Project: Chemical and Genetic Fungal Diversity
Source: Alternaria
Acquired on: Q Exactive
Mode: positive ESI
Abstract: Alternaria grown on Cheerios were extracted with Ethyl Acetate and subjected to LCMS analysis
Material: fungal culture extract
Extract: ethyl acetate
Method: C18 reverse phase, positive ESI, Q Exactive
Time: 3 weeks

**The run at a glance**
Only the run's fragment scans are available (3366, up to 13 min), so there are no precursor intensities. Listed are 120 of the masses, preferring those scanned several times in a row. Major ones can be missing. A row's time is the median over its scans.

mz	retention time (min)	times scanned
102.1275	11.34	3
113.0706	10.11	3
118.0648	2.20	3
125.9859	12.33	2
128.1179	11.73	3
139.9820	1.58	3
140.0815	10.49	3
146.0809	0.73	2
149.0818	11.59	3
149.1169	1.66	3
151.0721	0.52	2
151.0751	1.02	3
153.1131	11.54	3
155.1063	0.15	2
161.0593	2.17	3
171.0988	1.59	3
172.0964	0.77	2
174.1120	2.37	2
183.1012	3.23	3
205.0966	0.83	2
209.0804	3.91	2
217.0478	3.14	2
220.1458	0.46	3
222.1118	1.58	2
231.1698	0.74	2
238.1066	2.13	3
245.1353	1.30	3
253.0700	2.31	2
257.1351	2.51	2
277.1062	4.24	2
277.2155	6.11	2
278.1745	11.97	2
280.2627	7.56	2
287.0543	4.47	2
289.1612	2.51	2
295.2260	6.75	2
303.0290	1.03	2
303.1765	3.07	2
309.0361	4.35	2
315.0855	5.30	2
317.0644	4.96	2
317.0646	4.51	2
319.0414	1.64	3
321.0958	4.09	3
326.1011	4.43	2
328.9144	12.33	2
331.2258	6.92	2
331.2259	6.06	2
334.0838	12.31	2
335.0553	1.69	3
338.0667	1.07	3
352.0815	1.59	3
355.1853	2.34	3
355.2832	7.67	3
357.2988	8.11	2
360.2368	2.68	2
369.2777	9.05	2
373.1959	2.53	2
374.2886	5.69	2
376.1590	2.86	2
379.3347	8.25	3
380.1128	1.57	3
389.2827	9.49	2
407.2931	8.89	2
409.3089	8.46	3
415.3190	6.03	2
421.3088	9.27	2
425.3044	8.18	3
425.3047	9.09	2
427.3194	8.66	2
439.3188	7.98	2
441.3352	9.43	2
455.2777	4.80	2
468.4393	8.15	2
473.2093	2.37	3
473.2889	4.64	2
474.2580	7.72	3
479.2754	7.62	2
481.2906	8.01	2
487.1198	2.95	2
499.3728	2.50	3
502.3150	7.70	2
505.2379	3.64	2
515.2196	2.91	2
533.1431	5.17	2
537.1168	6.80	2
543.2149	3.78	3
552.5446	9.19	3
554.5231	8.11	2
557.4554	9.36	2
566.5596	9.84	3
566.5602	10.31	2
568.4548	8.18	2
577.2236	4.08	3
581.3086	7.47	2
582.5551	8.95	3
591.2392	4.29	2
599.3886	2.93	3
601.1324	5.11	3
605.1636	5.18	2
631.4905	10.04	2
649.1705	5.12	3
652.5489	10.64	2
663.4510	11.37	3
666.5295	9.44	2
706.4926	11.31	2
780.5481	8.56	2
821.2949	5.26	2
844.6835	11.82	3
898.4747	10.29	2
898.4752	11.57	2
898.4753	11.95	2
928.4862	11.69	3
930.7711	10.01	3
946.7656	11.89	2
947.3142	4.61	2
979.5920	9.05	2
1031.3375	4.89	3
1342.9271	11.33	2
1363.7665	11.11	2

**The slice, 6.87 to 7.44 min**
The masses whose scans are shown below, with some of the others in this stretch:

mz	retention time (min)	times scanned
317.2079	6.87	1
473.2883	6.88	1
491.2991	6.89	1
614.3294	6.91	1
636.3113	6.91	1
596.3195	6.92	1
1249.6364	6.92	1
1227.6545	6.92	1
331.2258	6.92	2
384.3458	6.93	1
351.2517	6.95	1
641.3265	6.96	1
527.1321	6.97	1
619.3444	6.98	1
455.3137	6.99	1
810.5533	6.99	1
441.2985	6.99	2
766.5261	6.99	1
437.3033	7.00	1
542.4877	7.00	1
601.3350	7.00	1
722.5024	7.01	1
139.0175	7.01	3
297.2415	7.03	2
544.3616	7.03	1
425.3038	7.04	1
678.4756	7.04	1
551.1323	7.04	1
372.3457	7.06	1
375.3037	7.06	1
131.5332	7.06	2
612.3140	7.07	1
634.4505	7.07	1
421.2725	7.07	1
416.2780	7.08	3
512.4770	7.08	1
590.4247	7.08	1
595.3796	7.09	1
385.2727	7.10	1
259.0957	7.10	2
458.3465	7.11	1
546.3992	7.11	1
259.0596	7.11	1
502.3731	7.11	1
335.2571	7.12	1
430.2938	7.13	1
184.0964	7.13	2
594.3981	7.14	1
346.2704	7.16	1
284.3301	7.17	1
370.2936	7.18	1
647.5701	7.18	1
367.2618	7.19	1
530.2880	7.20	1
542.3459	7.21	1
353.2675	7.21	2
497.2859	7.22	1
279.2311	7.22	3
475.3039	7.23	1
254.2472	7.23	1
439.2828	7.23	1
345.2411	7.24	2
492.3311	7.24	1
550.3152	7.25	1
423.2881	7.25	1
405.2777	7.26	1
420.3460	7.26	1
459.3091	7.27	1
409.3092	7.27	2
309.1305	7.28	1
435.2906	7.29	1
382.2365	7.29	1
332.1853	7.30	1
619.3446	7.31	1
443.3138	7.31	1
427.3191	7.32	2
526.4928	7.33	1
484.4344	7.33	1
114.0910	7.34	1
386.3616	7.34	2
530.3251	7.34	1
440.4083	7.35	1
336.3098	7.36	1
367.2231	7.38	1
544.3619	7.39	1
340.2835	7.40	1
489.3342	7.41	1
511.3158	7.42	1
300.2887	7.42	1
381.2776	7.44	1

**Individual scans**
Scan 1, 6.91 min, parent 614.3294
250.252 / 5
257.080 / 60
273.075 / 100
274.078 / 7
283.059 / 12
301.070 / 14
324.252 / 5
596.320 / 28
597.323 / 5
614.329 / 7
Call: Precursor loses H2O to 596.320.

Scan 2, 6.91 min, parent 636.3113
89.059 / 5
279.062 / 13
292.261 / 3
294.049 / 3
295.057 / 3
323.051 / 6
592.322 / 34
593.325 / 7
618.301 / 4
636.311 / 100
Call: Ranked ion formulas (unconfirmed): C29H51NO12P+, score 0.65; C34H47NNaO9+, score 0.26. If right, neutral C29H50NO12P, [M+H]+. Precursor loses H2O to 618.301, CO2 to 592.322. By mass alone: 89.059 C4H9O2+.

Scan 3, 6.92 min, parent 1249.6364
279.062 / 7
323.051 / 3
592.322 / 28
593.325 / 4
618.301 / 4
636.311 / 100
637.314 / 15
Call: Ion formula probably C68H94N2NaO18+. This ion alone may not settle the call. Much of the strong signal is not assigned to this ion.

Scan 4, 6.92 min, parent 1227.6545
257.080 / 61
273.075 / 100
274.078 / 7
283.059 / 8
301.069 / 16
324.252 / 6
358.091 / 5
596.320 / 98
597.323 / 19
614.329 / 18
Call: Ion formula probably C68H95N2O18+.

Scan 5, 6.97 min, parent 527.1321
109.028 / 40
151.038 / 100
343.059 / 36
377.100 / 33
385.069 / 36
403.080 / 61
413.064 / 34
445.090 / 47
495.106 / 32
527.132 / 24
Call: Assigned product ions: 403.080 C23H15O7+, 151.038 C8H7O3+. The ion is C30H23O9+.

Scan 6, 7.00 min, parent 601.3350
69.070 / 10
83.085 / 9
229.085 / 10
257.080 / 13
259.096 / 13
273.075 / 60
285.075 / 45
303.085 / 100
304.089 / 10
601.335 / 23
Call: The ion is C34H49O9+.

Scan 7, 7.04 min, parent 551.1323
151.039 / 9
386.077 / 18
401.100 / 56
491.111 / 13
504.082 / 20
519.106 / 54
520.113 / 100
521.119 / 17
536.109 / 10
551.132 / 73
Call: Peaks explained: 519.106 C31H19O8+, 401.100 C24H17O6+. C32H23O9+; most likely C32H22O9 as [M+H]+. No structure assigned.

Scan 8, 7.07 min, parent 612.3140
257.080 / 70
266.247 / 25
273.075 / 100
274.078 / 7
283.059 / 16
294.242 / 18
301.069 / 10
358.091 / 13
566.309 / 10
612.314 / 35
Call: Ranked ion formulas (unconfirmed): C34H46NO9+, score 0.84. Under C34H46NO9+: assigned product ions: 358.091 C18H16NO7+, 294.242 C18H32NO2+, 283.059 C16H11O5+, 273.075 C15H13O5+, 266.247 C17H32NO+, 257.080 C15H13O4+. Precursor loses CH2O2 to 566.309.

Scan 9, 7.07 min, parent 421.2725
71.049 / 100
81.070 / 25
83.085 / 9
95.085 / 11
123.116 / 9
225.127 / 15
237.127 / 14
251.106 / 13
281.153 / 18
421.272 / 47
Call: Fragments: 281.153 C19H21O2+, 225.127 C16H17O+, 81.070 C6H9+, 71.049 C4H7O+. The ion is C28H37O3+. Likely class: Steroids and steroid derivatives.

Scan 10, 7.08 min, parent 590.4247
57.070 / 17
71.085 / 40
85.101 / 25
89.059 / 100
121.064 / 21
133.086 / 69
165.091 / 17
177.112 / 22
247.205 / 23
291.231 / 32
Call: Assigned ions: 291.231 C19H31O2+, 247.205 C17H27O+, 85.101 C6H13+, 71.085 C5H11+. [M+NH4]+ of C31H56O9; a weak lead is CCCCCCCCCc1ccc(OCCOCCOCCOCCOCCOCCOCCOCCO)cc1 or something close to it.
Structure candidates for C31H56O9 [M+NH4]+, most likely first: CCCCCCCCCc1ccc(OCCOCCOCCOCCOCCOCCOCCOCCO)cc1 0.30; CCCCCCC(C)(C)c1ccc(OCCOCCOCCOCCOCCOCCOCCOCCO)cc1 0.20; not listed 0.50

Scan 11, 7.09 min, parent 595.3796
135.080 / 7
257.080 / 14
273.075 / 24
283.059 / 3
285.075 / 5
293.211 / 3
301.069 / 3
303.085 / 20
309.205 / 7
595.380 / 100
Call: Appears at about the same time as scan 10, and together they fit one molecule, C31H56O9, as [M+NH4]+ there and [M+Na]+ here. The ion is then C31H56NaO9+.

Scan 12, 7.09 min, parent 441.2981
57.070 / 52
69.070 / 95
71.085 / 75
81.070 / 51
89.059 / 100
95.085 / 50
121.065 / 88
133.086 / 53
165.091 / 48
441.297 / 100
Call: The ion is C28H41O4+. This scan alone may not settle the call.

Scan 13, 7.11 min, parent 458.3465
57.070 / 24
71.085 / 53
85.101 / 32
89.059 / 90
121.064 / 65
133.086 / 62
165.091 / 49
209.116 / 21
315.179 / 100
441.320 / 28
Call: Fragment formulas: 315.179 C16H27O6+, 121.064 C8H9O+, 71.085 C5H11+. C25H48NO6+; most likely C25H44O6 as [M+NH4]+. No structure assigned. Likely class: Benzene and substituted derivatives.
Structure candidates for C25H44O6 [M+NH4]+, most likely first: CCCCCCC(C)(C)c1ccc(OCCOCCOCCOCCOCCO)cc1 0.28; CCCCCCCCCc1ccc(OCCOCCOCCOCCOCCO)cc1 0.14; not listed 0.58

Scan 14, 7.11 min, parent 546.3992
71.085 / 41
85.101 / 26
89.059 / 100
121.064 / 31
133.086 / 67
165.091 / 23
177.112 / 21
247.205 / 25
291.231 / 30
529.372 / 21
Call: [M+NH4]+ of C29H52O8; a weak lead is CCCCCCCCCc1ccc(OCCOCCOCCOCCOCCOCCOCCO)cc1 or something close to it. Likely class: Benzene and substituted derivatives.
Structure candidates for C29H52O8 [M+NH4]+, most likely first: CCCCCCCCCc1ccc(OCCOCCOCCOCCOCCOCCOCCO)cc1 0.22; CCCCCCC(C)(C)c1ccc(OCCOCCOCCOCCOCCOCCOCCO)cc1 0.18; not listed 0.60

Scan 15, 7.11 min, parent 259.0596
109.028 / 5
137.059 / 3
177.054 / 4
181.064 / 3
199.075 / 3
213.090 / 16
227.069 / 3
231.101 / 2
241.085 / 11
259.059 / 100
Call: Ion formula probably C14H11O5+.

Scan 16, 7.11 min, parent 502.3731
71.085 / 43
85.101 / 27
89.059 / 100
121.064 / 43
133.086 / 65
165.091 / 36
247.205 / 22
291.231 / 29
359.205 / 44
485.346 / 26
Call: C27H52NO7+; most likely C27H48O7 as [M+NH4]+. No structure assigned. Likely class: Benzene and substituted derivatives.
Structure candidates for C27H48O7 [M+NH4]+, most likely first: CCCCCCC(C)(C)c1ccc(OCCOCCOCCOCCOCCOCCO)cc1 0.21; CCCCCCCCCc1ccc(OCCOCCOCCOCCOCCOCCO)cc1 0.14; not listed 0.65

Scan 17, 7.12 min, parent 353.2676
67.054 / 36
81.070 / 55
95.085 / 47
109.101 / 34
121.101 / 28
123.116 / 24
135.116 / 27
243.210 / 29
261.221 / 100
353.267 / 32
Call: [M+H]+ of MG 18:3, C21H36O4.

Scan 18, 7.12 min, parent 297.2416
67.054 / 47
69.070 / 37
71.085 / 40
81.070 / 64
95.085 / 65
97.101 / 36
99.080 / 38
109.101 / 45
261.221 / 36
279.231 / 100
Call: Fragment formulas: 279.231 C18H31O2+, 95.085 C7H11+, 81.070 C6H9+, 67.054 C5H7+. The ion is C18H33O3+.

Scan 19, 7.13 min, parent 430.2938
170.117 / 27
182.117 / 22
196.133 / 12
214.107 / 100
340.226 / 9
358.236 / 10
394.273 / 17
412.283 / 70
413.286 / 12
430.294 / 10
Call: C26H39NO4, [M+H]+, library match (level 2). SMILES CCC(C)c1c(O)c(C(=O)C2C3C(C)CC(C)CC3C=CC2C2(C)OC2C)c(O)n1C

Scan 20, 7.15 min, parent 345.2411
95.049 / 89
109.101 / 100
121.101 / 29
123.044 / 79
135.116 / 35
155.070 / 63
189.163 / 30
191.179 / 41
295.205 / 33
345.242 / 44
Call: The ion is C22H33O3+. Likely class: Prenol lipids.

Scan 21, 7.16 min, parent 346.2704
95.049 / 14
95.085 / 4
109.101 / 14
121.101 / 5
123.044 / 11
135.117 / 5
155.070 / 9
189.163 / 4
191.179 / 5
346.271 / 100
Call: By mass alone: 135.117 C10H15+, 123.044 C7H7O2+, 121.101 C9H13+, 109.101 C8H13+, 95.049 C6H7O+.

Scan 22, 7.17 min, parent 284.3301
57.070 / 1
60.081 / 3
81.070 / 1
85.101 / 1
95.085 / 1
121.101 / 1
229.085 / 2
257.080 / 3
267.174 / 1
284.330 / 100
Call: The ion is C19H42N+.

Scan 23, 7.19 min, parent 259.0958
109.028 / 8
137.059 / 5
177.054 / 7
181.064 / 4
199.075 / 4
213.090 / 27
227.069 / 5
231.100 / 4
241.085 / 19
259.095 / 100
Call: C15H15O4+; most likely C15H14O4 as [M+H]+. No structure assigned.

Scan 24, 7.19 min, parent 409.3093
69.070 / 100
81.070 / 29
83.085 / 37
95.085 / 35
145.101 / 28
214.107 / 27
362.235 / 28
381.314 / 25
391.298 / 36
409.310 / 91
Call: Assigned ions: 391.298 C28H39O+, 145.101 C11H13+, 95.085 C7H11+, 83.085 C6H11+, 81.070 C6H9+, 69.070 C5H9+. The ion is C28H41O2+.

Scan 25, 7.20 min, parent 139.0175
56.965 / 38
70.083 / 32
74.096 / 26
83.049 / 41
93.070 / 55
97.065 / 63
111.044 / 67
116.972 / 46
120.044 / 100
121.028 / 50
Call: Not annotated.

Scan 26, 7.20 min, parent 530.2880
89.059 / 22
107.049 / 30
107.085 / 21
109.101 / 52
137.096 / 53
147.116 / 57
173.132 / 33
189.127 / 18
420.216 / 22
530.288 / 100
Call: By mass alone: 173.132 C13H17+, 147.116 C11H15+, 137.096 C9H13O+, 109.101 C8H13+, 107.049 C7H7O+.

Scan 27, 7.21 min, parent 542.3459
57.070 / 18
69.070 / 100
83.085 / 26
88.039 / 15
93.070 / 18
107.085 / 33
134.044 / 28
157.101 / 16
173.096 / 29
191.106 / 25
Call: Ion formula probably C32H48NO6+. This ion alone may not settle the call.

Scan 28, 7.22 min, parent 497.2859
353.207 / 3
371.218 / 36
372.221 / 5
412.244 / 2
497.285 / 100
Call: Peaks explained: 371.218 C21H32NaO4+, 353.207 C21H30NaO3+. C28H42NaO6+; most likely C28H42O6 as [M+Na]+. No structure assigned.

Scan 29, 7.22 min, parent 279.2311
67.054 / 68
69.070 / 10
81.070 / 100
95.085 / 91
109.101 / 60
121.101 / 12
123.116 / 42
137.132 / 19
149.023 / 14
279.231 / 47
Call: Peaks explained: 95.085 C7H11+, 81.070 C6H9+, 67.054 C5H7+. The ion is C18H31O2+. Likely class: Fatty Acyls.

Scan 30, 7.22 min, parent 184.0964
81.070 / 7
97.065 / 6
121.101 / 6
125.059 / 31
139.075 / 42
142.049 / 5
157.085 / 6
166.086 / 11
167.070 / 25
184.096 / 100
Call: Fragments: 167.070 C9H11O3+, 139.075 C8H11O2+, 125.059 C7H9O2+. The ion is C9H14NO3+.

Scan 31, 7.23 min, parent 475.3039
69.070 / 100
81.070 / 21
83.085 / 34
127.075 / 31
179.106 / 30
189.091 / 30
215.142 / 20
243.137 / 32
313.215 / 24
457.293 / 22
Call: Comes out with scan 28, and together they fit one molecule, C28H42O6, as [M+Na]+ there and [M+H]+ here. That would make the ion C28H43O6+.

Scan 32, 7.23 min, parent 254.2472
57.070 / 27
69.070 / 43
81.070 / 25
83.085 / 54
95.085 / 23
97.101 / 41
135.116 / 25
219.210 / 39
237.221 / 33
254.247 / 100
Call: C16H32NO+; most likely C16H31NO as [M+H]+. No structure assigned. Likely class: Fatty Acyls.

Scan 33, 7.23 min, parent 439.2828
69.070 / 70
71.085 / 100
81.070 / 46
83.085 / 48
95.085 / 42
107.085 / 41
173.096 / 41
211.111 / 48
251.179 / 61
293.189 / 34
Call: Peaks explained: 251.179 C19H23+, 71.085 C5H11+, 69.070 C5H9+. The ion is C28H39O4+.

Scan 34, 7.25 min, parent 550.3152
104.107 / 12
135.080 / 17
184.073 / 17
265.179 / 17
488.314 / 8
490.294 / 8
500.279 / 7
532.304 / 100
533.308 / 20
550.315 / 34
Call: C33H44NO6+; most likely C33H43NO6 as [M+H]+. No structure assigned.

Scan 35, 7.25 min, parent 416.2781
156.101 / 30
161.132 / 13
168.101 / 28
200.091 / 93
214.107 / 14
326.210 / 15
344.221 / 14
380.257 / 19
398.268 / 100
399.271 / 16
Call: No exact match. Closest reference: a known compound, CCC(C)c1c(O)c(C(=O)C2C3C(C)CC(C)CC3C=CC2C2(C)OC2C)c(O)n1C ([M+H]+ 430.2952), shifted by -14.0157 (-CH2). Formula C25H37NO4, [M+H]+. Suggests one CH2 fewer (demethylated form or lower homolog). The scaffold is a hypothesis.

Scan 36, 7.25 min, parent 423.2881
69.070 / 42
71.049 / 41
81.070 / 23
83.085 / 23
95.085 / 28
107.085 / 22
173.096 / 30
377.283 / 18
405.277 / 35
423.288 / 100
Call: The ion is C28H39O3+.

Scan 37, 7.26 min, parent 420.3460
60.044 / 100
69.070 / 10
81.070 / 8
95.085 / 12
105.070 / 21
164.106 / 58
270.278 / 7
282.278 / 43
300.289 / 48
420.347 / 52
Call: Ion formula probably C26H46NO3+.

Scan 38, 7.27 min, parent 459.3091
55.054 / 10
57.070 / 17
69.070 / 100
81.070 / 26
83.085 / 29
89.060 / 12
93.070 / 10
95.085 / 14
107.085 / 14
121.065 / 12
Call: The ion is C28H43O5+.

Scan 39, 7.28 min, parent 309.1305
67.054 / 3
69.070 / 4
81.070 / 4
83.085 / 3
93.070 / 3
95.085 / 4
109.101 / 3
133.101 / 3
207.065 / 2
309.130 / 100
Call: Assigned ions: 95.085 C7H11+, 81.070 C6H9+, 69.070 C5H9+. C14H22NaO6+; most likely C14H22O6 as [M+Na]+. No structure assigned.

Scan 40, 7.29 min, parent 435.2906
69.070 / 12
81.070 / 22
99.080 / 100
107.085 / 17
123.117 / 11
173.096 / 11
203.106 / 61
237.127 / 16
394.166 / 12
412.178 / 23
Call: Ranked ion formulas (unconfirmed): C26H43O3S+, score 0.14. By mass alone: 123.117 C9H15+, 107.085 C8H11+, 99.080 C6H11O+, 81.070 C6H9+, 69.070 C5H9+.

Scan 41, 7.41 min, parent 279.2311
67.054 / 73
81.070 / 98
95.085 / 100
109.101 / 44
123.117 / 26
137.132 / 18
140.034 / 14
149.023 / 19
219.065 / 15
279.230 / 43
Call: Fragments: 95.085 C7H11+, 81.070 C6H9+. The ion is C18H31O2+.

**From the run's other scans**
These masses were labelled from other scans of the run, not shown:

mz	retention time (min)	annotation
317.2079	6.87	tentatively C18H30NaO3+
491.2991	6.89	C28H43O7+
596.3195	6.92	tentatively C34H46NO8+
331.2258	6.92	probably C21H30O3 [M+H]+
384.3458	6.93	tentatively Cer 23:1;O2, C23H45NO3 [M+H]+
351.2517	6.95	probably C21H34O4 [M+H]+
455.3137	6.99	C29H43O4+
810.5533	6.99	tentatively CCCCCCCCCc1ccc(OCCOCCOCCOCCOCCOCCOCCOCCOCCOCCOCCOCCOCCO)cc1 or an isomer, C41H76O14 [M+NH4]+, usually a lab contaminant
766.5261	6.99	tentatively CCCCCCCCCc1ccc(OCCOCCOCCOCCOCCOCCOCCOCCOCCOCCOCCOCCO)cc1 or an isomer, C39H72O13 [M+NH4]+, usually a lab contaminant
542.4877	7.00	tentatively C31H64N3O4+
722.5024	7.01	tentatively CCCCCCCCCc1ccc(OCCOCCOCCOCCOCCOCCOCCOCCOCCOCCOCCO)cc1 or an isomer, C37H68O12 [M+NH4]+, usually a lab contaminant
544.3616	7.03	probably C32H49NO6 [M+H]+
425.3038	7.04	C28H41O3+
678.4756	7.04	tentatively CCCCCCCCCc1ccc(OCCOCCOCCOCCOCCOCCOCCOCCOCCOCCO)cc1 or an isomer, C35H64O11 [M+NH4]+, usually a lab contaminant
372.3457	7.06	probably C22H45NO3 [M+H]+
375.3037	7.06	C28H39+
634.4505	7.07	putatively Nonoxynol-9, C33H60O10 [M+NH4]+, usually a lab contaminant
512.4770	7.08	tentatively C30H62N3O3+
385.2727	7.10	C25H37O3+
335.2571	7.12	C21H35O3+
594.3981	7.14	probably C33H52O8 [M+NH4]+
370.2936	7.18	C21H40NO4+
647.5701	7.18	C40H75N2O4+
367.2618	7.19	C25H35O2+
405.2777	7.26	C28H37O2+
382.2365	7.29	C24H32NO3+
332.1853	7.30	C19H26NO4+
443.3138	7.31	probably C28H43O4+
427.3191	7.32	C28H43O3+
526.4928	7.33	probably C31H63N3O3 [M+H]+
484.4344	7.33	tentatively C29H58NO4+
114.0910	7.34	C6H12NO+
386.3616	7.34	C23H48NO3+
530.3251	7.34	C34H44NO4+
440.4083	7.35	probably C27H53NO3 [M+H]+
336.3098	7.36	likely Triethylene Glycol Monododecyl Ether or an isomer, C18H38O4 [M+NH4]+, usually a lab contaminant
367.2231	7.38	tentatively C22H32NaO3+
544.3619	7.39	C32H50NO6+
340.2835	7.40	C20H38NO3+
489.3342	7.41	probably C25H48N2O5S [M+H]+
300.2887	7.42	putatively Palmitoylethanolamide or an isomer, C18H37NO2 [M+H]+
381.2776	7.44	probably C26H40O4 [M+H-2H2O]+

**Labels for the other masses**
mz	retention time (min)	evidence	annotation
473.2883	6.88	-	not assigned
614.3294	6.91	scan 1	not assigned
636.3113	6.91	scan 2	not assigned
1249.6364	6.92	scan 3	tentatively C68H94N2NaO18+ (the spectrum may be mixed)
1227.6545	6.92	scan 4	tentatively C68H95N2O18+
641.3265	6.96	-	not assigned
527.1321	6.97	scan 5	C30H23O9+
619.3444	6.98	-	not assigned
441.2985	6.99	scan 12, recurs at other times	probably C28H41O4+ (perhaps background, or a peak's tail)
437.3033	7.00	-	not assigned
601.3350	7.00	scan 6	C34H49O9+
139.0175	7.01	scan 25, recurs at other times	not assigned (perhaps background, or a peak's tail)
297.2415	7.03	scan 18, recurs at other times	C18H33O3+ (perhaps background, or a peak's tail)
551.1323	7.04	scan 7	probably C32H22O9 [M+H]+
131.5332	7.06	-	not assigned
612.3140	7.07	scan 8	not assigned
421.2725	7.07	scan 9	C28H37O3+
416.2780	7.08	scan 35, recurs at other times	probably C25H37NO4 [M+H]+ (perhaps background, or a peak's tail)
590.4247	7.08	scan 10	tentatively CCCCCCCCCc1ccc(OCCOCCOCCOCCOCCOCCOCCOCCO)cc1 or an isomer, C31H56O9 [M+NH4]+, usually a lab contaminant
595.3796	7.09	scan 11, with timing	probably [M+Na]+ of the molecule that gives 590.4247 (tentatively CCCCCCCCCc1ccc(OCCOCCOCCOCCOCCOCCOCCOCCO)cc1 or an isomer), usually a lab contaminant
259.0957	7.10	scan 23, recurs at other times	probably C15H14O4 [M+H]+ (perhaps background, or a peak's tail)
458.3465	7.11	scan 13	probably C25H44O6 [M+NH4]+
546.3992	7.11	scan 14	tentatively CCCCCCCCCc1ccc(OCCOCCOCCOCCOCCOCCOCCO)cc1 or an isomer, C29H52O8 [M+NH4]+, usually a lab contaminant
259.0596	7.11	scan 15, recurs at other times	tentatively C14H11O5+ (perhaps background, or a peak's tail)
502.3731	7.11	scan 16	probably C27H48O7 [M+NH4]+
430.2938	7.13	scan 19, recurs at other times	putatively CCC(C)c1c(O)c(C(=O)C2C3C(C)CC(C)CC3C=CC2C2(C)OC2C)c(O)n1C, C26H39NO4 [M+H]+ (perhaps background, or a peak's tail)
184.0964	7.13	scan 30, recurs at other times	C9H14NO3+ (perhaps background, or a peak's tail)
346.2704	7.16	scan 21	not assigned
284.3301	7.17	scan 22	probably C19H42N+
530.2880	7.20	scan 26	not assigned
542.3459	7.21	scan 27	tentatively C32H48NO6+
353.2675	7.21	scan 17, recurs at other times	MG 18:3, C21H36O4 [M+H]+ (perhaps background, or a peak's tail)
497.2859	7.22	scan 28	probably C28H42O6 [M+Na]+
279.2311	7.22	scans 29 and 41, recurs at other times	C18H31O2+ (perhaps background, or a peak's tail)
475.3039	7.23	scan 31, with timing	probably [M+H]+ of the molecule that gives 497.2859 (C28H42O6)
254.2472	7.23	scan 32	probably C16H31NO [M+H]+
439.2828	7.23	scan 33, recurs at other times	C28H39O4+ (perhaps background, or a peak's tail)
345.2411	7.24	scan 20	C22H33O3+
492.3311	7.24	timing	probably [M+NH4]+ of the molecule that gives 497.2859 (C28H42O6)
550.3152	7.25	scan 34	probably C33H43NO6 [M+H]+
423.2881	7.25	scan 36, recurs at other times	C28H39O3+ (perhaps background, or a peak's tail)
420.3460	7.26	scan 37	tentatively C26H46NO3+
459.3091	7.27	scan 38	C28H43O5+
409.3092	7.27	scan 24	C28H41O2+
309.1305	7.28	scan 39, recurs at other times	probably C14H22O6 [M+Na]+ (perhaps background, or a peak's tail)
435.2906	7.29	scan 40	not assigned
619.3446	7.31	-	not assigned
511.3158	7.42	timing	probably [M+Na]+ of the molecule that gives 489.3342 (C25H48N2O5S)

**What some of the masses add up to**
- At 7.08 min, 2 masses probably come from one molecule, tentatively CCCCCCCCCc1ccc(OCCOCCOCCOCCOCCOCCOCCOCCO)cc1 or an isomer (C31H56O9), usually a lab contaminant: 590.4247 [M+NH4]+ and 595.3796 [M+Na]+.
- At 7.22 min, 3 masses probably come from one molecule, C28H42O6: 497.2859 [M+Na]+, 475.3039 [M+H]+ and 492.3311 [M+NH4]+.
- At 7.41 min, 2 masses probably come from one molecule, C25H48N2O5S: 489.3342 [M+H]+ and 511.3158 [M+Na]+.